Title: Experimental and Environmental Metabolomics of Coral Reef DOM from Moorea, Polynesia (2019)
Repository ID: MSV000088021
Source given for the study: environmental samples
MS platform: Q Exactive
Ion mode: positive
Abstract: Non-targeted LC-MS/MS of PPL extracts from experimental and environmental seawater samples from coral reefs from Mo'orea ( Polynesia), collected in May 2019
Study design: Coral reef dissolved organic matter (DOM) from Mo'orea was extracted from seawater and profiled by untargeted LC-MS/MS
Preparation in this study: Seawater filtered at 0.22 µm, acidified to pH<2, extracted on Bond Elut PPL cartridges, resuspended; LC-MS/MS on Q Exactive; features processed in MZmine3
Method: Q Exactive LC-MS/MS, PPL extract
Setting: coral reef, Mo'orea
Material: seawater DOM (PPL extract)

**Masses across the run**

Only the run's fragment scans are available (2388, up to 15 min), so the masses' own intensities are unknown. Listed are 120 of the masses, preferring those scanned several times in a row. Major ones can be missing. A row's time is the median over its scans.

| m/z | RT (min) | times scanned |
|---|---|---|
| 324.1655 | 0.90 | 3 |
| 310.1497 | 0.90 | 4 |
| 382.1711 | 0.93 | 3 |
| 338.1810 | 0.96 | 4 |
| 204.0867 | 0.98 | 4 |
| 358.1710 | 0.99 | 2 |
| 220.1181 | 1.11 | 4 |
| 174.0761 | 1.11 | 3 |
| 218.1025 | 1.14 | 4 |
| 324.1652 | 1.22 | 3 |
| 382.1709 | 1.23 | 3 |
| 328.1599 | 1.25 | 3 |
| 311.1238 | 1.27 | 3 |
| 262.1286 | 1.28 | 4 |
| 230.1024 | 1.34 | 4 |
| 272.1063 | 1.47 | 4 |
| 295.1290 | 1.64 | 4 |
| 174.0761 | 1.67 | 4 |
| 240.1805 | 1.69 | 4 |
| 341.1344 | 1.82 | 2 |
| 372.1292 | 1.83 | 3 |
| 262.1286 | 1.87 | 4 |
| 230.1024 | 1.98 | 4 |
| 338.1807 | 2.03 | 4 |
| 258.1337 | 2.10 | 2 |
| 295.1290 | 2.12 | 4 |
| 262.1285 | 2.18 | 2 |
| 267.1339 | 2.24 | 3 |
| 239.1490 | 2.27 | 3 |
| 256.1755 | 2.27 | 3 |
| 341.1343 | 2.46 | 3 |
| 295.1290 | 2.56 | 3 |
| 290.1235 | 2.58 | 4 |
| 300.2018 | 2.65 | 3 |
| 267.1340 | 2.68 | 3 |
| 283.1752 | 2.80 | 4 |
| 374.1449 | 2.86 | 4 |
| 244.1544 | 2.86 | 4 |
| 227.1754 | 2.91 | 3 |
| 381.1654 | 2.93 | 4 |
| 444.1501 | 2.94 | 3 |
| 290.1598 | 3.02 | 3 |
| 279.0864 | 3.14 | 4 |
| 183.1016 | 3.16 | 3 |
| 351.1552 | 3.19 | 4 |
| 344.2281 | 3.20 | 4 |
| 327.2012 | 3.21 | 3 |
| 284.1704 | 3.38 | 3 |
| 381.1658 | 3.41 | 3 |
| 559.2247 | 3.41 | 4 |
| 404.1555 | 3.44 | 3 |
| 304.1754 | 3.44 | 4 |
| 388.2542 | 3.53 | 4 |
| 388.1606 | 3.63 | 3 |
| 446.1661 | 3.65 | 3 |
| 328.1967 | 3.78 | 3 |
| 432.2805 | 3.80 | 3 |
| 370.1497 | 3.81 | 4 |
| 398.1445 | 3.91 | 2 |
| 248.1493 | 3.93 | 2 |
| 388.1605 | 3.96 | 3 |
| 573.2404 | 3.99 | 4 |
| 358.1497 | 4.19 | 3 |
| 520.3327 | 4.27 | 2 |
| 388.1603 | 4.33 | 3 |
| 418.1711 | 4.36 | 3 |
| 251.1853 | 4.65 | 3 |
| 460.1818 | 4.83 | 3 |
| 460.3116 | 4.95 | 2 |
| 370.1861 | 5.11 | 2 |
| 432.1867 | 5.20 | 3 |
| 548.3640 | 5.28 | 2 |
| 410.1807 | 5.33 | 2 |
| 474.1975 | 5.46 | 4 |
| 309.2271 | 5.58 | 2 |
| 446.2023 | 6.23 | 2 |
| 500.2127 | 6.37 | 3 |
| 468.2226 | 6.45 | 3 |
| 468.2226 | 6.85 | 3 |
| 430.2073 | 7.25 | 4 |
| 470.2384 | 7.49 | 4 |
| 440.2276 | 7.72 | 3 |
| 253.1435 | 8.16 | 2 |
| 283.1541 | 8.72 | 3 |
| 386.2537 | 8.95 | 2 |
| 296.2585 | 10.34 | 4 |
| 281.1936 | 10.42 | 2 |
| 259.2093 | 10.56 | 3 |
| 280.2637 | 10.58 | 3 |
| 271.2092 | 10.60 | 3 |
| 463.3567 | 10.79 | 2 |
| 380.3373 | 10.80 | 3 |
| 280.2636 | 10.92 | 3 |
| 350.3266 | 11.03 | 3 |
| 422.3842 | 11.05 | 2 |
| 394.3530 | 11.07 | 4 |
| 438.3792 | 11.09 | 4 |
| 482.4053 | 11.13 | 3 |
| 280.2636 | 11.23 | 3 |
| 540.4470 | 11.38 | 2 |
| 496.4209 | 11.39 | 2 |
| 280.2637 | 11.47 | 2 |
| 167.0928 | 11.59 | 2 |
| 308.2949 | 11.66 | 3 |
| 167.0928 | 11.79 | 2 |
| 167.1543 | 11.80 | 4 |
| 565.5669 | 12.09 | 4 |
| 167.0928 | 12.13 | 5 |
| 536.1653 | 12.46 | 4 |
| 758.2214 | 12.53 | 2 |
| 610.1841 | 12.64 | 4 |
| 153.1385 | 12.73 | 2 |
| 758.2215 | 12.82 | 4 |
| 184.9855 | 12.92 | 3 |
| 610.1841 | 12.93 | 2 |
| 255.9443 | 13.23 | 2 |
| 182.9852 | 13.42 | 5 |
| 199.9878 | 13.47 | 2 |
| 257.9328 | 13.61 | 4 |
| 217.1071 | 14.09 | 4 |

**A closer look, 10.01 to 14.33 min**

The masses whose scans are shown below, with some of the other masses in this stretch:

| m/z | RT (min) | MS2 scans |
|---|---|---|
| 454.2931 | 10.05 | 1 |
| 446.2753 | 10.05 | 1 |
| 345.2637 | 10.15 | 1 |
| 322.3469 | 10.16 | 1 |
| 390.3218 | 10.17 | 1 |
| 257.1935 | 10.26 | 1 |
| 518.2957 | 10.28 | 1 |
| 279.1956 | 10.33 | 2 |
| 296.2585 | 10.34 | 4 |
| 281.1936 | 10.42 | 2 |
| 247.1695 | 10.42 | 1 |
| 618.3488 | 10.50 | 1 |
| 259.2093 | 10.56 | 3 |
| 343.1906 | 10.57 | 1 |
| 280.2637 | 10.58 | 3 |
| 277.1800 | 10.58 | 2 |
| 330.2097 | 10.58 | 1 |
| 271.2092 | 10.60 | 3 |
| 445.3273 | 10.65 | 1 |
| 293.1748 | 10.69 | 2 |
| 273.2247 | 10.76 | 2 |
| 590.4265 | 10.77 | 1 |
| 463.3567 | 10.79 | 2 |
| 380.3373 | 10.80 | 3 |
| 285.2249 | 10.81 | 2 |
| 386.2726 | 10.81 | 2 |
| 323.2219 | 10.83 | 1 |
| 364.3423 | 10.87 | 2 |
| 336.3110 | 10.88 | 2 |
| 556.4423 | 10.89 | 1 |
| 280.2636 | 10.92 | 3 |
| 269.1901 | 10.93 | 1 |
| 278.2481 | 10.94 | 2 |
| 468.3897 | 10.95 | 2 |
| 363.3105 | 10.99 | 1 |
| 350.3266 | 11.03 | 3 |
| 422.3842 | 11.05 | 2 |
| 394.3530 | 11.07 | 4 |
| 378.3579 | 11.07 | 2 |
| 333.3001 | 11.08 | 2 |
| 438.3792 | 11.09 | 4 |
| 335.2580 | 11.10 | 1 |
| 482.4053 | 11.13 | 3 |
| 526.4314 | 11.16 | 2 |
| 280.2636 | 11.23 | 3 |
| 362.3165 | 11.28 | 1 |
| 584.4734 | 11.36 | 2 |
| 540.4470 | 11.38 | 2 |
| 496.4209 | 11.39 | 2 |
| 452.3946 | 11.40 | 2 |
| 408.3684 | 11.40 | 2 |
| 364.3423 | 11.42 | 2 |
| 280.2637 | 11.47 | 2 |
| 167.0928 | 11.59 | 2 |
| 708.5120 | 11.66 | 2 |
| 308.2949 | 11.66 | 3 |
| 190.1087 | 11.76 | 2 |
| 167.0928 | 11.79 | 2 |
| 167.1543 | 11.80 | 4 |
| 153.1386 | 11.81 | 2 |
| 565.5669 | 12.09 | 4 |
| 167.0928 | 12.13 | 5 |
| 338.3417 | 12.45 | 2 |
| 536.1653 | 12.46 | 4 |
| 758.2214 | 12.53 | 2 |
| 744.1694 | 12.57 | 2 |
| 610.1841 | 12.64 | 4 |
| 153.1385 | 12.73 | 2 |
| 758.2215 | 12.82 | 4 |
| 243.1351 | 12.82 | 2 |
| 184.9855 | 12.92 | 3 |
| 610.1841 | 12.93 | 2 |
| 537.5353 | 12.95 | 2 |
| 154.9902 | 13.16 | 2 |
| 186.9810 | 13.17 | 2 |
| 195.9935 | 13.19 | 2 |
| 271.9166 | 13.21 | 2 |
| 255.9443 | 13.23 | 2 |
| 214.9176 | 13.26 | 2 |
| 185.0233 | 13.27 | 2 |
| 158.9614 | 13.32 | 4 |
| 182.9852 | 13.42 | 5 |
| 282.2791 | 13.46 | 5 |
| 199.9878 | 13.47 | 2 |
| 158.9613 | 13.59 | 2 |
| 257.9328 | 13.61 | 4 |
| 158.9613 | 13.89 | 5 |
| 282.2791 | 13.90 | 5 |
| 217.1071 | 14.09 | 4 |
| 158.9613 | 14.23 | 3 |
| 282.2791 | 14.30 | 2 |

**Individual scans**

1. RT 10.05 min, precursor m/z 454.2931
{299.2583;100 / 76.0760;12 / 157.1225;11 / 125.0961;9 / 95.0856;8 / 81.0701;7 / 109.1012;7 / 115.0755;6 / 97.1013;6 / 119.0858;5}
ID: Likely formula C21H44NO7P ([M+H]+, ion C21H45NO7P+).
Peaks:
- m/z 299.2583 C18H35O3+
- m/z 157.1225 C9H17O2+
- m/z 125.0961 C8H13O+
- m/z 119.0858 C9H11+
- m/z 115.0755 C6H11O2+
- m/z 109.1012 C8H13+
- m/z 97.1013 C7H13+
- m/z 95.0856 C7H11+
- m/z 81.0701 C6H9+
- m/z 76.0760 C3H10NO+

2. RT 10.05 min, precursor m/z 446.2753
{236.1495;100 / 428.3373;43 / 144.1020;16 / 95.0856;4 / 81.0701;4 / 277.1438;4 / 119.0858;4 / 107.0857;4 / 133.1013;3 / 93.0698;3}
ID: Composition C22H40NO8+; not identified further. A better scan would help confirm this.
Peaks:
- m/z 236.1495 C10H22NO5+
- m/z 95.0856 C7H11+

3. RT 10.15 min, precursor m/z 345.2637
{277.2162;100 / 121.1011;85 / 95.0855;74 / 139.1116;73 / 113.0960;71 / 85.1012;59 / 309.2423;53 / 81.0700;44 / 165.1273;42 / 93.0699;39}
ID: Tentatively the lipid FA 18:1;O3 methyl ester (C19H36O5, [M+H]+).
Peaks:
- m/z 309.2423 C19H33O3+ loss of 2 H2O
- m/z 277.2162 C18H29O2+
- m/z 165.1273 C11H17O+
- m/z 139.1116 C9H15O+
- m/z 121.1011 C9H13+
- m/z 113.0960 C7H13O+
- m/z 95.0855 C7H11+
- m/z 93.0699 C7H9+
- m/z 85.1012 C6H13+
- m/z 81.0700 C6H9+

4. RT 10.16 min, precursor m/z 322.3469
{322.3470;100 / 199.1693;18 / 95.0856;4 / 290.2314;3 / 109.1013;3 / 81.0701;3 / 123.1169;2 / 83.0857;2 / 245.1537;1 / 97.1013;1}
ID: Fragments with one fitting formula: 123.1169 C9H15+, 109.1013 C8H13+, 97.1013 C7H13+, 95.0856 C7H11+, 83.0857 C6H11+, 81.0701 C6H9+.

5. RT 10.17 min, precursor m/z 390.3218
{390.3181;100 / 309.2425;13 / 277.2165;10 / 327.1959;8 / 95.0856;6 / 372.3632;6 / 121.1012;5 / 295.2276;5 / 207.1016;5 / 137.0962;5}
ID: Fragments with one fitting formula: 137.0962 C9H13O+, 121.1012 C9H13+, 95.0856 C7H11+.

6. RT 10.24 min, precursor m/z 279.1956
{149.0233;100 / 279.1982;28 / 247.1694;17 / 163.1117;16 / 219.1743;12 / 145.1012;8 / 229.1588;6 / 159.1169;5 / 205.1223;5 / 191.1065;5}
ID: Composition C17H27O3+; not identified further.

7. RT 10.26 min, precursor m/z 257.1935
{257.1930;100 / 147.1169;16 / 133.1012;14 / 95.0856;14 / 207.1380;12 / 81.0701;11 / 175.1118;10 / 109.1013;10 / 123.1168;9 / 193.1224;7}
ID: Likely formula C15H28OS ([M+H]+, ion C15H29OS+). A better scan would help confirm this.
Peaks:
- m/z 257.1930 C15H29OS+ precursor
- m/z 133.1012 C10H13+
- m/z 123.1168 C9H15+
- m/z 109.1013 C8H13+
- m/z 95.0856 C7H11+
- m/z 81.0701 C6H9+

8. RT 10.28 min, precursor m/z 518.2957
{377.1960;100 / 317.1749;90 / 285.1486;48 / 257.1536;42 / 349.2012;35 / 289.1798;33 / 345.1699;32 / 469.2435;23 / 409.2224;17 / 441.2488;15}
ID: Composition C25H44NO10+; not identified further. A better scan would help confirm this. Some main peaks are unassigned, so the spectrum may be mixed.

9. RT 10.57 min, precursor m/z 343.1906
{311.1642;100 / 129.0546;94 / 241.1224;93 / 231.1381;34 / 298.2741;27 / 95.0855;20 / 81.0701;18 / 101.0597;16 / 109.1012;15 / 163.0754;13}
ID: Likely formula C21H26O4 ([M+H]+, ion C21H27O4+).
Peaks:
- m/z 311.1642 C20H23O3+ loss of CH4O
- m/z 241.1224 C16H17O2+
- m/z 231.1381 C15H19O2+
- m/z 163.0754 C10H11O2+
- m/z 129.0546 C6H9O3+
- m/z 109.1012 C8H13+
- m/z 101.0597 C5H9O2+
- m/z 95.0855 C7H11+
- m/z 81.0701 C6H9+

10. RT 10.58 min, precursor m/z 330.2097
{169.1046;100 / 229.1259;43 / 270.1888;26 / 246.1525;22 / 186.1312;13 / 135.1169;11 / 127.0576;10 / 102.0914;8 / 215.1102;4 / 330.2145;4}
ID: Likely formula C17H31NO3S ([M+H]+, ion C17H32NO3S+).
Peaks:
- m/z 270.1888 C15H28NOS+ loss of C2H4O2
- m/z 246.1525 C12H24NO2S+ loss of C5H8O
- m/z 229.1259 C12H21O2S+
- m/z 215.1102 C11H19O2S+
- m/z 186.1312 C10H20NS+
- m/z 169.1046 C10H17S+
- m/z 135.1169 C10H15+
- m/z 127.0576 C7H11S+
- m/z 102.0914 C5H12NO+

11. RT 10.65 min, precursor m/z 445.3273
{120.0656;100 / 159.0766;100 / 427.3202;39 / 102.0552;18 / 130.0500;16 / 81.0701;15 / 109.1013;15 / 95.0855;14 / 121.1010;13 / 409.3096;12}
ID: Likely formula C23H44N2O6 ([M+H]+, ion C23H45N2O6+).
Peaks:
- m/z 159.0766 C6H11N2O3+
- m/z 130.0500 C5H8NO3+
- m/z 121.1010 C9H13+
- m/z 120.0656 C4H10NO3+
- m/z 109.1013 C8H13+
- m/z 102.0552 C4H8NO2+
- m/z 95.0855 C7H11+
- m/z 81.0701 C6H9+

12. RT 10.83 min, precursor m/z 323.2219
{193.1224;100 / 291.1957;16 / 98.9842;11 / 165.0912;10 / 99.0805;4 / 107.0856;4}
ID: Likely formula C19H30O4 ([M+H]+, ion C19H31O4+).
Peaks:
- m/z 291.1957 C18H27O3+ loss of CH4O
- m/z 193.1224 C12H17O2+
- m/z 165.0912 C10H13O2+
- m/z 99.0805 C6H11O+

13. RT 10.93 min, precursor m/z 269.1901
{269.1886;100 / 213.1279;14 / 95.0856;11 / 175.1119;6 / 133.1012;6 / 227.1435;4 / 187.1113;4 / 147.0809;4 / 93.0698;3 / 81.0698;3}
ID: Composition C19H25O+; not identified further.
Peaks:
- m/z 269.1886 C19H25O+ precursor
- m/z 227.1435 C16H19O+ loss of C3H6
- m/z 213.1279 C15H17O+ loss of C4H8
- m/z 187.1113 C13H15O+ loss of C6H10
- m/z 175.1119 C12H15O+ loss of C7H10
- m/z 147.0809 C10H11O+
- m/z 133.1012 C10H13+
- m/z 95.0856 C7H11+
- m/z 93.0698 C7H9+
- m/z 81.0698 C6H9+

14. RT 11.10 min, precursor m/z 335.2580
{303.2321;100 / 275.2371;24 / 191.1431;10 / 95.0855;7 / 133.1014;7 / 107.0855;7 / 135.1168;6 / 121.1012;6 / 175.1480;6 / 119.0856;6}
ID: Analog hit: a known compound | C=C1CCC2C(C)(C)CCCC2(C)C1CCC(=CC(=O)OC)COC(C)=O | [M+H]+ | delta -42.0106 | -C2H2O. Formula C21H34O3, [M+H]+. The link is tentative.
Peaks:
- m/z 303.2321 C20H31O2+ loss of CH4O
- m/z 275.2371 C19H31O+ loss of C2H4O2
- m/z 175.1480 C13H19+
- m/z 135.1168 C10H15+
- m/z 133.1014 C10H13+
- m/z 121.1012 C9H13+
- m/z 119.0856 C9H11+
- m/z 107.0855 C8H11+
- m/z 95.0855 C7H11+

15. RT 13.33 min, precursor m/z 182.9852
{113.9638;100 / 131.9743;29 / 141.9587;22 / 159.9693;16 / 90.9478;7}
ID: Likely inorganic or metal-containing ion.

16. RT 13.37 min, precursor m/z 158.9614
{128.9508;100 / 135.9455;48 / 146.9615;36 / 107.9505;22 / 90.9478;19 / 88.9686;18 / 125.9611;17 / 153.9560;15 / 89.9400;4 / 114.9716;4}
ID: Likely salt cluster ion.

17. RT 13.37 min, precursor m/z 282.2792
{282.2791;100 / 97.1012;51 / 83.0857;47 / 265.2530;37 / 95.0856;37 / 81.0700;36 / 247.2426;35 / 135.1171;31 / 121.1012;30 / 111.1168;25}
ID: Tentatively the lipid FA 18:1 amide (C18H35NO, [M+H]+).
Peaks:
- m/z 282.2791 C18H36NO+ precursor
- m/z 265.2530 C18H33O+ loss of NH3
- m/z 247.2426 C18H31+ loss of H2O + NH3
- m/z 135.1171 C10H15+
- m/z 121.1012 C9H13+
- m/z 111.1168 C8H15+
- m/z 97.1012 C7H13+
- m/z 95.0856 C7H11+
- m/z 83.0857 C6H11+
- m/z 81.0700 C6H9+

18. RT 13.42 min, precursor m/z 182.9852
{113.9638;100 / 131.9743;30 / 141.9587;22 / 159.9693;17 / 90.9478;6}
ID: Likely inorganic or metal-containing ion.

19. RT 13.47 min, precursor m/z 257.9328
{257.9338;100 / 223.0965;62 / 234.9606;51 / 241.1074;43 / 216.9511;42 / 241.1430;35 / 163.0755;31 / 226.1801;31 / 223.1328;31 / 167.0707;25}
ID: Not annotated.

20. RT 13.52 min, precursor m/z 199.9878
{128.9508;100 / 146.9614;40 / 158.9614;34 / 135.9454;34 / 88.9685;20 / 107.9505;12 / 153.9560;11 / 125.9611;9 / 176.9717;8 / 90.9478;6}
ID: Likely inorganic or metal-containing ion.

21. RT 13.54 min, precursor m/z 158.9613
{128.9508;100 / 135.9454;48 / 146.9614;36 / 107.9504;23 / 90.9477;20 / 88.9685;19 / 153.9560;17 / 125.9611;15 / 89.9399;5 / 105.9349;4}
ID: Likely salt cluster ion.

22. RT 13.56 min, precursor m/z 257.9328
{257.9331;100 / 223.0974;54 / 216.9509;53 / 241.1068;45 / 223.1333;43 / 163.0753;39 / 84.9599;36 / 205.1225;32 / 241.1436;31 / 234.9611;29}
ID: No confident match or formula.

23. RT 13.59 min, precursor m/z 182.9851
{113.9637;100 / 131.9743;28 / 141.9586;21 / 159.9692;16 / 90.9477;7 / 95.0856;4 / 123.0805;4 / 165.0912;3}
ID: Probably not a sample metabolite as such: iron adduct ion, FeC5H7N2O2+. A better scan would help confirm this.

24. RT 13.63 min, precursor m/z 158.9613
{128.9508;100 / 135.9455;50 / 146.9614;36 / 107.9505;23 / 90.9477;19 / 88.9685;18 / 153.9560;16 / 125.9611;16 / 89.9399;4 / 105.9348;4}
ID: Likely salt cluster ion.

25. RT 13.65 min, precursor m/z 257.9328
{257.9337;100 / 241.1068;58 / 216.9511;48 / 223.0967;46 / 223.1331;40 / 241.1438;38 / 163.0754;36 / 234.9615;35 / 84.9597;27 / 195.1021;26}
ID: No confident match or formula.

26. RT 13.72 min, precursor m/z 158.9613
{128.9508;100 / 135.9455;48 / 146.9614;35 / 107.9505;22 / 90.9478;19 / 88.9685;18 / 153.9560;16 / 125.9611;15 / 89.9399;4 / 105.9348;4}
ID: Likely salt cluster ion.

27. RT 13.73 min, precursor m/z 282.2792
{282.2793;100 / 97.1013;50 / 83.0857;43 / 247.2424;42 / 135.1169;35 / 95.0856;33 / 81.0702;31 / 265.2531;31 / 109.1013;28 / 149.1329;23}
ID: Tentatively the lipid FA 18:1 amide (C18H35NO, [M+H]+).
Peaks:
- m/z 282.2793 C18H36NO+ precursor
- m/z 265.2531 C18H33O+ loss of NH3
- m/z 247.2424 C18H31+ loss of H2O + NH3
- m/z 149.1329 C11H17+
- m/z 135.1169 C10H15+
- m/z 109.1013 C8H13+
- m/z 97.1013 C7H13+
- m/z 95.0856 C7H11+
- m/z 83.0857 C6H11+
- m/z 81.0702 C6H9+

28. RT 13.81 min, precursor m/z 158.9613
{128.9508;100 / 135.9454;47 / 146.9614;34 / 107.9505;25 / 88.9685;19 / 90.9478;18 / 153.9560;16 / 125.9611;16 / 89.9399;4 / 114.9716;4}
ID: Likely salt cluster ion.

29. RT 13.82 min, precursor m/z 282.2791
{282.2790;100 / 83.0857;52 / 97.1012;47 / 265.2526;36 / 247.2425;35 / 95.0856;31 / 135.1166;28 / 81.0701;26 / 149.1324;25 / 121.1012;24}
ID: Tentatively the lipid FA 18:1 amide (C18H35NO, [M+H]+).
Peaks:
- m/z 282.2790 C18H36NO+ precursor
- m/z 265.2526 C18H33O+ loss of NH3
- m/z 247.2425 C18H31+ loss of H2O + NH3
- m/z 149.1324 C11H17+
- m/z 135.1166 C10H15+
- m/z 121.1012 C9H13+
- m/z 97.1012 C7H13+
- m/z 95.0856 C7H11+
- m/z 83.0857 C6H11+
- m/z 81.0701 C6H9+

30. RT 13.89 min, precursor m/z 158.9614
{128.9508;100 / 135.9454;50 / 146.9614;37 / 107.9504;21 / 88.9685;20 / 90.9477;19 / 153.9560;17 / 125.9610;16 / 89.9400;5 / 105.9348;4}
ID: Likely salt cluster ion.

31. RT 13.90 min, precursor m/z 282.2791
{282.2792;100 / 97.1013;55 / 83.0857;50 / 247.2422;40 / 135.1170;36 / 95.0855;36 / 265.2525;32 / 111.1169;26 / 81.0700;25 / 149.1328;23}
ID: Tentatively the lipid FA 18:1 amide (C18H35NO, [M+H]+).
Peaks:
- m/z 282.2792 C18H36NO+ precursor
- m/z 265.2525 C18H33O+ loss of NH3
- m/z 247.2422 C18H31+ loss of H2O + NH3
- m/z 149.1328 C11H17+
- m/z 135.1170 C10H15+
- m/z 111.1169 C8H15+
- m/z 97.1013 C7H13+
- m/z 95.0855 C7H11+
- m/z 83.0857 C6H11+
- m/z 81.0700 C6H9+

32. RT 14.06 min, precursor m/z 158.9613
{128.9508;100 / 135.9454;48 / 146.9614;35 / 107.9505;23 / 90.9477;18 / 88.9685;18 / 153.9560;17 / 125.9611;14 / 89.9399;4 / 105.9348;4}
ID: Likely salt cluster ion.

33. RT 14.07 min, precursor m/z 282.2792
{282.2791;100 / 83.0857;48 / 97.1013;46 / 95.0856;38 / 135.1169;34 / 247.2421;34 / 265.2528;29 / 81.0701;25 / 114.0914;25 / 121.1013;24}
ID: Tentatively the lipid FA 18:1 amide (C18H35NO, [M+H]+).
Peaks:
- m/z 282.2791 C18H36NO+ precursor
- m/z 265.2528 C18H33O+ loss of NH3
- m/z 247.2421 C18H31+ loss of H2O + NH3
- m/z 135.1169 C10H15+
- m/z 121.1013 C9H13+
- m/z 114.0914 C6H12NO+
- m/z 97.1013 C7H13+
- m/z 95.0856 C7H11+
- m/z 83.0857 C6H11+
- m/z 81.0701 C6H9+

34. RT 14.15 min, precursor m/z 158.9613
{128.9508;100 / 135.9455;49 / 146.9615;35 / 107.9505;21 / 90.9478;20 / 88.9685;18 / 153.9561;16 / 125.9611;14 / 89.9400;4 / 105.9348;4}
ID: Likely salt cluster ion.

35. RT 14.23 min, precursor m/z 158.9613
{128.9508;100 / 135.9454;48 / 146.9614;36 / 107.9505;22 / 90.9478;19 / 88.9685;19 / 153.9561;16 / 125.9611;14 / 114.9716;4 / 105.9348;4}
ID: Likely salt cluster ion.

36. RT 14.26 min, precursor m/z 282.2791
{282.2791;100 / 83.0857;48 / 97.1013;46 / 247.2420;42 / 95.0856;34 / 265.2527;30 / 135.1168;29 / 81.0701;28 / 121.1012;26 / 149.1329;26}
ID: Tentatively the lipid FA 18:1 amide (C18H35NO, [M+H]+).
Peaks:
- m/z 282.2791 C18H36NO+ precursor
- m/z 265.2527 C18H33O+ loss of NH3
- m/z 247.2420 C18H31+ loss of H2O + NH3
- m/z 149.1329 C11H17+
- m/z 135.1168 C10H15+
- m/z 121.1012 C9H13+
- m/z 97.1013 C7H13+
- m/z 95.0856 C7H11+
- m/z 83.0857 C6H11+
- m/z 81.0701 C6H9+

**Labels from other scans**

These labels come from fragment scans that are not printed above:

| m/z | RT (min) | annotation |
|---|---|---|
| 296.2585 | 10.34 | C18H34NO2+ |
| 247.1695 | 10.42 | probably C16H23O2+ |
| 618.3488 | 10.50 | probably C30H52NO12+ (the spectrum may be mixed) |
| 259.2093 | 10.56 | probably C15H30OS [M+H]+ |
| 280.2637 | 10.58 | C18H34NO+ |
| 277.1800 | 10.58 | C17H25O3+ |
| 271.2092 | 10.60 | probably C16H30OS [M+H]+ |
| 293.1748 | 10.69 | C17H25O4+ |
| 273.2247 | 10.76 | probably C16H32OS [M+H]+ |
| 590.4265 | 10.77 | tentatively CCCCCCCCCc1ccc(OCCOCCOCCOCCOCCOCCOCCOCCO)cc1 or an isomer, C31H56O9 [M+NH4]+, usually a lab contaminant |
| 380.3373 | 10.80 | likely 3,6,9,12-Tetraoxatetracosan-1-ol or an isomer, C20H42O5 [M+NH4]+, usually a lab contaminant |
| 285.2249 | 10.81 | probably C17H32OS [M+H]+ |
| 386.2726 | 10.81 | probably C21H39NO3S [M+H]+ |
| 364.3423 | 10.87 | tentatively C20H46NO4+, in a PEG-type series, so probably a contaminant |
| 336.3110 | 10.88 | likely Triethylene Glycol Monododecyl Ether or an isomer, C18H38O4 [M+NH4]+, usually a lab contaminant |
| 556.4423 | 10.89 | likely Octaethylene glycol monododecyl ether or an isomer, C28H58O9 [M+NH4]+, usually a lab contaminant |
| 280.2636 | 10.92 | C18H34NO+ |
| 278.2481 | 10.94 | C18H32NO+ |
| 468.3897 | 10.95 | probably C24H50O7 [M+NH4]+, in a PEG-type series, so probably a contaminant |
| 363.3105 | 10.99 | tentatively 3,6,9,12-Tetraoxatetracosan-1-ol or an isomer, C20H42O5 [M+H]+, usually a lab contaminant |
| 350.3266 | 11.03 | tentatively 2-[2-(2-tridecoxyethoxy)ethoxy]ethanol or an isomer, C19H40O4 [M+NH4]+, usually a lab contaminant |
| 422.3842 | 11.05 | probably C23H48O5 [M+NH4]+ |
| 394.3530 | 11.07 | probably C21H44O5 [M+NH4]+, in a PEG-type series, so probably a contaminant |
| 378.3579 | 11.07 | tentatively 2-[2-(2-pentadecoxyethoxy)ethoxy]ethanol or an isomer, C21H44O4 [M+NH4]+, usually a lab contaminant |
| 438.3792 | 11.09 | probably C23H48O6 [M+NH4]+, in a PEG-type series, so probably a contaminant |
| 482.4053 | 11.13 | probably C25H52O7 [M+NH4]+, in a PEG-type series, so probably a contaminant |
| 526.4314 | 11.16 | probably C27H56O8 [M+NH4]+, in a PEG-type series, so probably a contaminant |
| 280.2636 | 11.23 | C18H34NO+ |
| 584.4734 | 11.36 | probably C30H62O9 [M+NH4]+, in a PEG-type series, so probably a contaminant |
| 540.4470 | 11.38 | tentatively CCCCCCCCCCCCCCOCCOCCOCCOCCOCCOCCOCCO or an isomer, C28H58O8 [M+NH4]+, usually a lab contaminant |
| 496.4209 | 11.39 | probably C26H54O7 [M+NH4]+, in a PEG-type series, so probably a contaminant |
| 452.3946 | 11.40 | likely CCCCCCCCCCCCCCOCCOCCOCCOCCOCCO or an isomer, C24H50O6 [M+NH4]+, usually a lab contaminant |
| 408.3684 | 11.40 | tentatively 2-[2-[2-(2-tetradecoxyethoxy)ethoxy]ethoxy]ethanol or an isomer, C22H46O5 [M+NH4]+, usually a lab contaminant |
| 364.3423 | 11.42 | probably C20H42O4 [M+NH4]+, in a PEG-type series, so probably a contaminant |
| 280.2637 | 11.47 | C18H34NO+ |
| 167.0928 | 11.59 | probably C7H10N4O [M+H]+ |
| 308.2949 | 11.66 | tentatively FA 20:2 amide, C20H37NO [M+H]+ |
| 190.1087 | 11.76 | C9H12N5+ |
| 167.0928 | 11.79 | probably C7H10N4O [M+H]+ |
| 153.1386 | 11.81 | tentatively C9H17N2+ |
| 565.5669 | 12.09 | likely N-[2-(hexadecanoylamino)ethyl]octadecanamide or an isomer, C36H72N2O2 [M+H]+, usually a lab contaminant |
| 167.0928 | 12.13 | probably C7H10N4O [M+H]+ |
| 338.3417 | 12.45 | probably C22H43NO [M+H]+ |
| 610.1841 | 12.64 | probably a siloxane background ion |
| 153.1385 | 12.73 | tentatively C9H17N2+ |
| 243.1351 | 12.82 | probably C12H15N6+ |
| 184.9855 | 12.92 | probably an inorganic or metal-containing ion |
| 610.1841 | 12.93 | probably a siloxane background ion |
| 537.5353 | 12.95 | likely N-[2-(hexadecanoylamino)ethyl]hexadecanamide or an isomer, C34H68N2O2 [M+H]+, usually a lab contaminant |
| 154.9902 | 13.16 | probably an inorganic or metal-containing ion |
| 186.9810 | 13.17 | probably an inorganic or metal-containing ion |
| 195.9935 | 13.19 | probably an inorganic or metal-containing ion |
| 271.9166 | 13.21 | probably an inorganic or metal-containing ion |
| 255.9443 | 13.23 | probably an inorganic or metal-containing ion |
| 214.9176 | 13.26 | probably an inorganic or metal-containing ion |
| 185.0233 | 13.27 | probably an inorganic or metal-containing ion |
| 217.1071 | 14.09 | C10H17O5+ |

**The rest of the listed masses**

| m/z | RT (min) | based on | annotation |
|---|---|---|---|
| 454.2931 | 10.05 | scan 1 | probably C21H44NO7P [M+H]+ |
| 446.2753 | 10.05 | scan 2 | probably C22H40NO8+ |
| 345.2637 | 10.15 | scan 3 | tentatively FA 18:1;O3 methyl ester, C19H36O5 [M+H]+ |
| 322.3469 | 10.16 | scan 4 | no label |
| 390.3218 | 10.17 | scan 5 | no label |
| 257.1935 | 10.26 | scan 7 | probably C15H28OS [M+H]+ |
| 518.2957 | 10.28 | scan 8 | probably C25H44NO10+ (the spectrum may be mixed) |
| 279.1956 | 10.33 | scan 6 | probably C17H27O3+ |
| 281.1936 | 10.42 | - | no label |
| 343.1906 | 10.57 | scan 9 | probably C21H26O4 [M+H]+ |
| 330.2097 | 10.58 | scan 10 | probably C17H31NO3S [M+H]+ |
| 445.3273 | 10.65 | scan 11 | probably C23H44N2O6 [M+H]+ |
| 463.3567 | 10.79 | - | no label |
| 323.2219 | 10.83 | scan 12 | probably C19H30O4 [M+H]+ |
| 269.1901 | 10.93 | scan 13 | C19H25O+ |
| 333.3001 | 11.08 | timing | probably [M+H]+ of the molecule that gives 350.3266 (tentatively 2-[2-(2-tridecoxyethoxy)ethoxy]ethanol or an isomer), usually a lab contaminant |
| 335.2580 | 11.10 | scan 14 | probably C21H34O3 [M+H]+ |
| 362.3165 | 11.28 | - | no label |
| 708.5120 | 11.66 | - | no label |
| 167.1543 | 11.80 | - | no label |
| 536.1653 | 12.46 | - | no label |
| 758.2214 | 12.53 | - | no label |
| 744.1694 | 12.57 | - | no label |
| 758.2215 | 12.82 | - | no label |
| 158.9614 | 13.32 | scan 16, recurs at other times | probably a salt cluster ion (perhaps background, or a peak's tail) |
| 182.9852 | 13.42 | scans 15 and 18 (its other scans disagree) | probably an inorganic or metal-containing ion |
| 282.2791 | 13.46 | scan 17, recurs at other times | tentatively FA 18:1 amide, C18H35NO [M+H]+, usually a lab contaminant (perhaps background, or a peak's tail) |
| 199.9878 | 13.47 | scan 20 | probably an inorganic or metal-containing ion |
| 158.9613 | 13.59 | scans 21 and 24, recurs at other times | probably a salt cluster ion (perhaps background, or a peak's tail) |
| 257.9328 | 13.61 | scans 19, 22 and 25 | no label |
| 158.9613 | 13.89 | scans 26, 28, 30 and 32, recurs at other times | probably a salt cluster ion (perhaps background, or a peak's tail) |
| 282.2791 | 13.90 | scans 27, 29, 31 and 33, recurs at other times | tentatively FA 18:1 amide, C18H35NO [M+H]+, usually a lab contaminant (perhaps background, or a peak's tail) |
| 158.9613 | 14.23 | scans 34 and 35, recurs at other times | probably a salt cluster ion (perhaps background, or a peak's tail) |
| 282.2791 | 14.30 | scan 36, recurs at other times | tentatively FA 18:1 amide, C18H35NO [M+H]+, usually a lab contaminant (perhaps background, or a peak's tail) |

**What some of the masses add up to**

- At 11.03 min, 2 masses probably come from one molecule, tentatively 2-[2-(2-tridecoxyethoxy)ethoxy]ethanol or an isomer (C19H40O4), usually a lab contaminant: 350.3266 [M+NH4]+ and 333.3001 [M+H]+.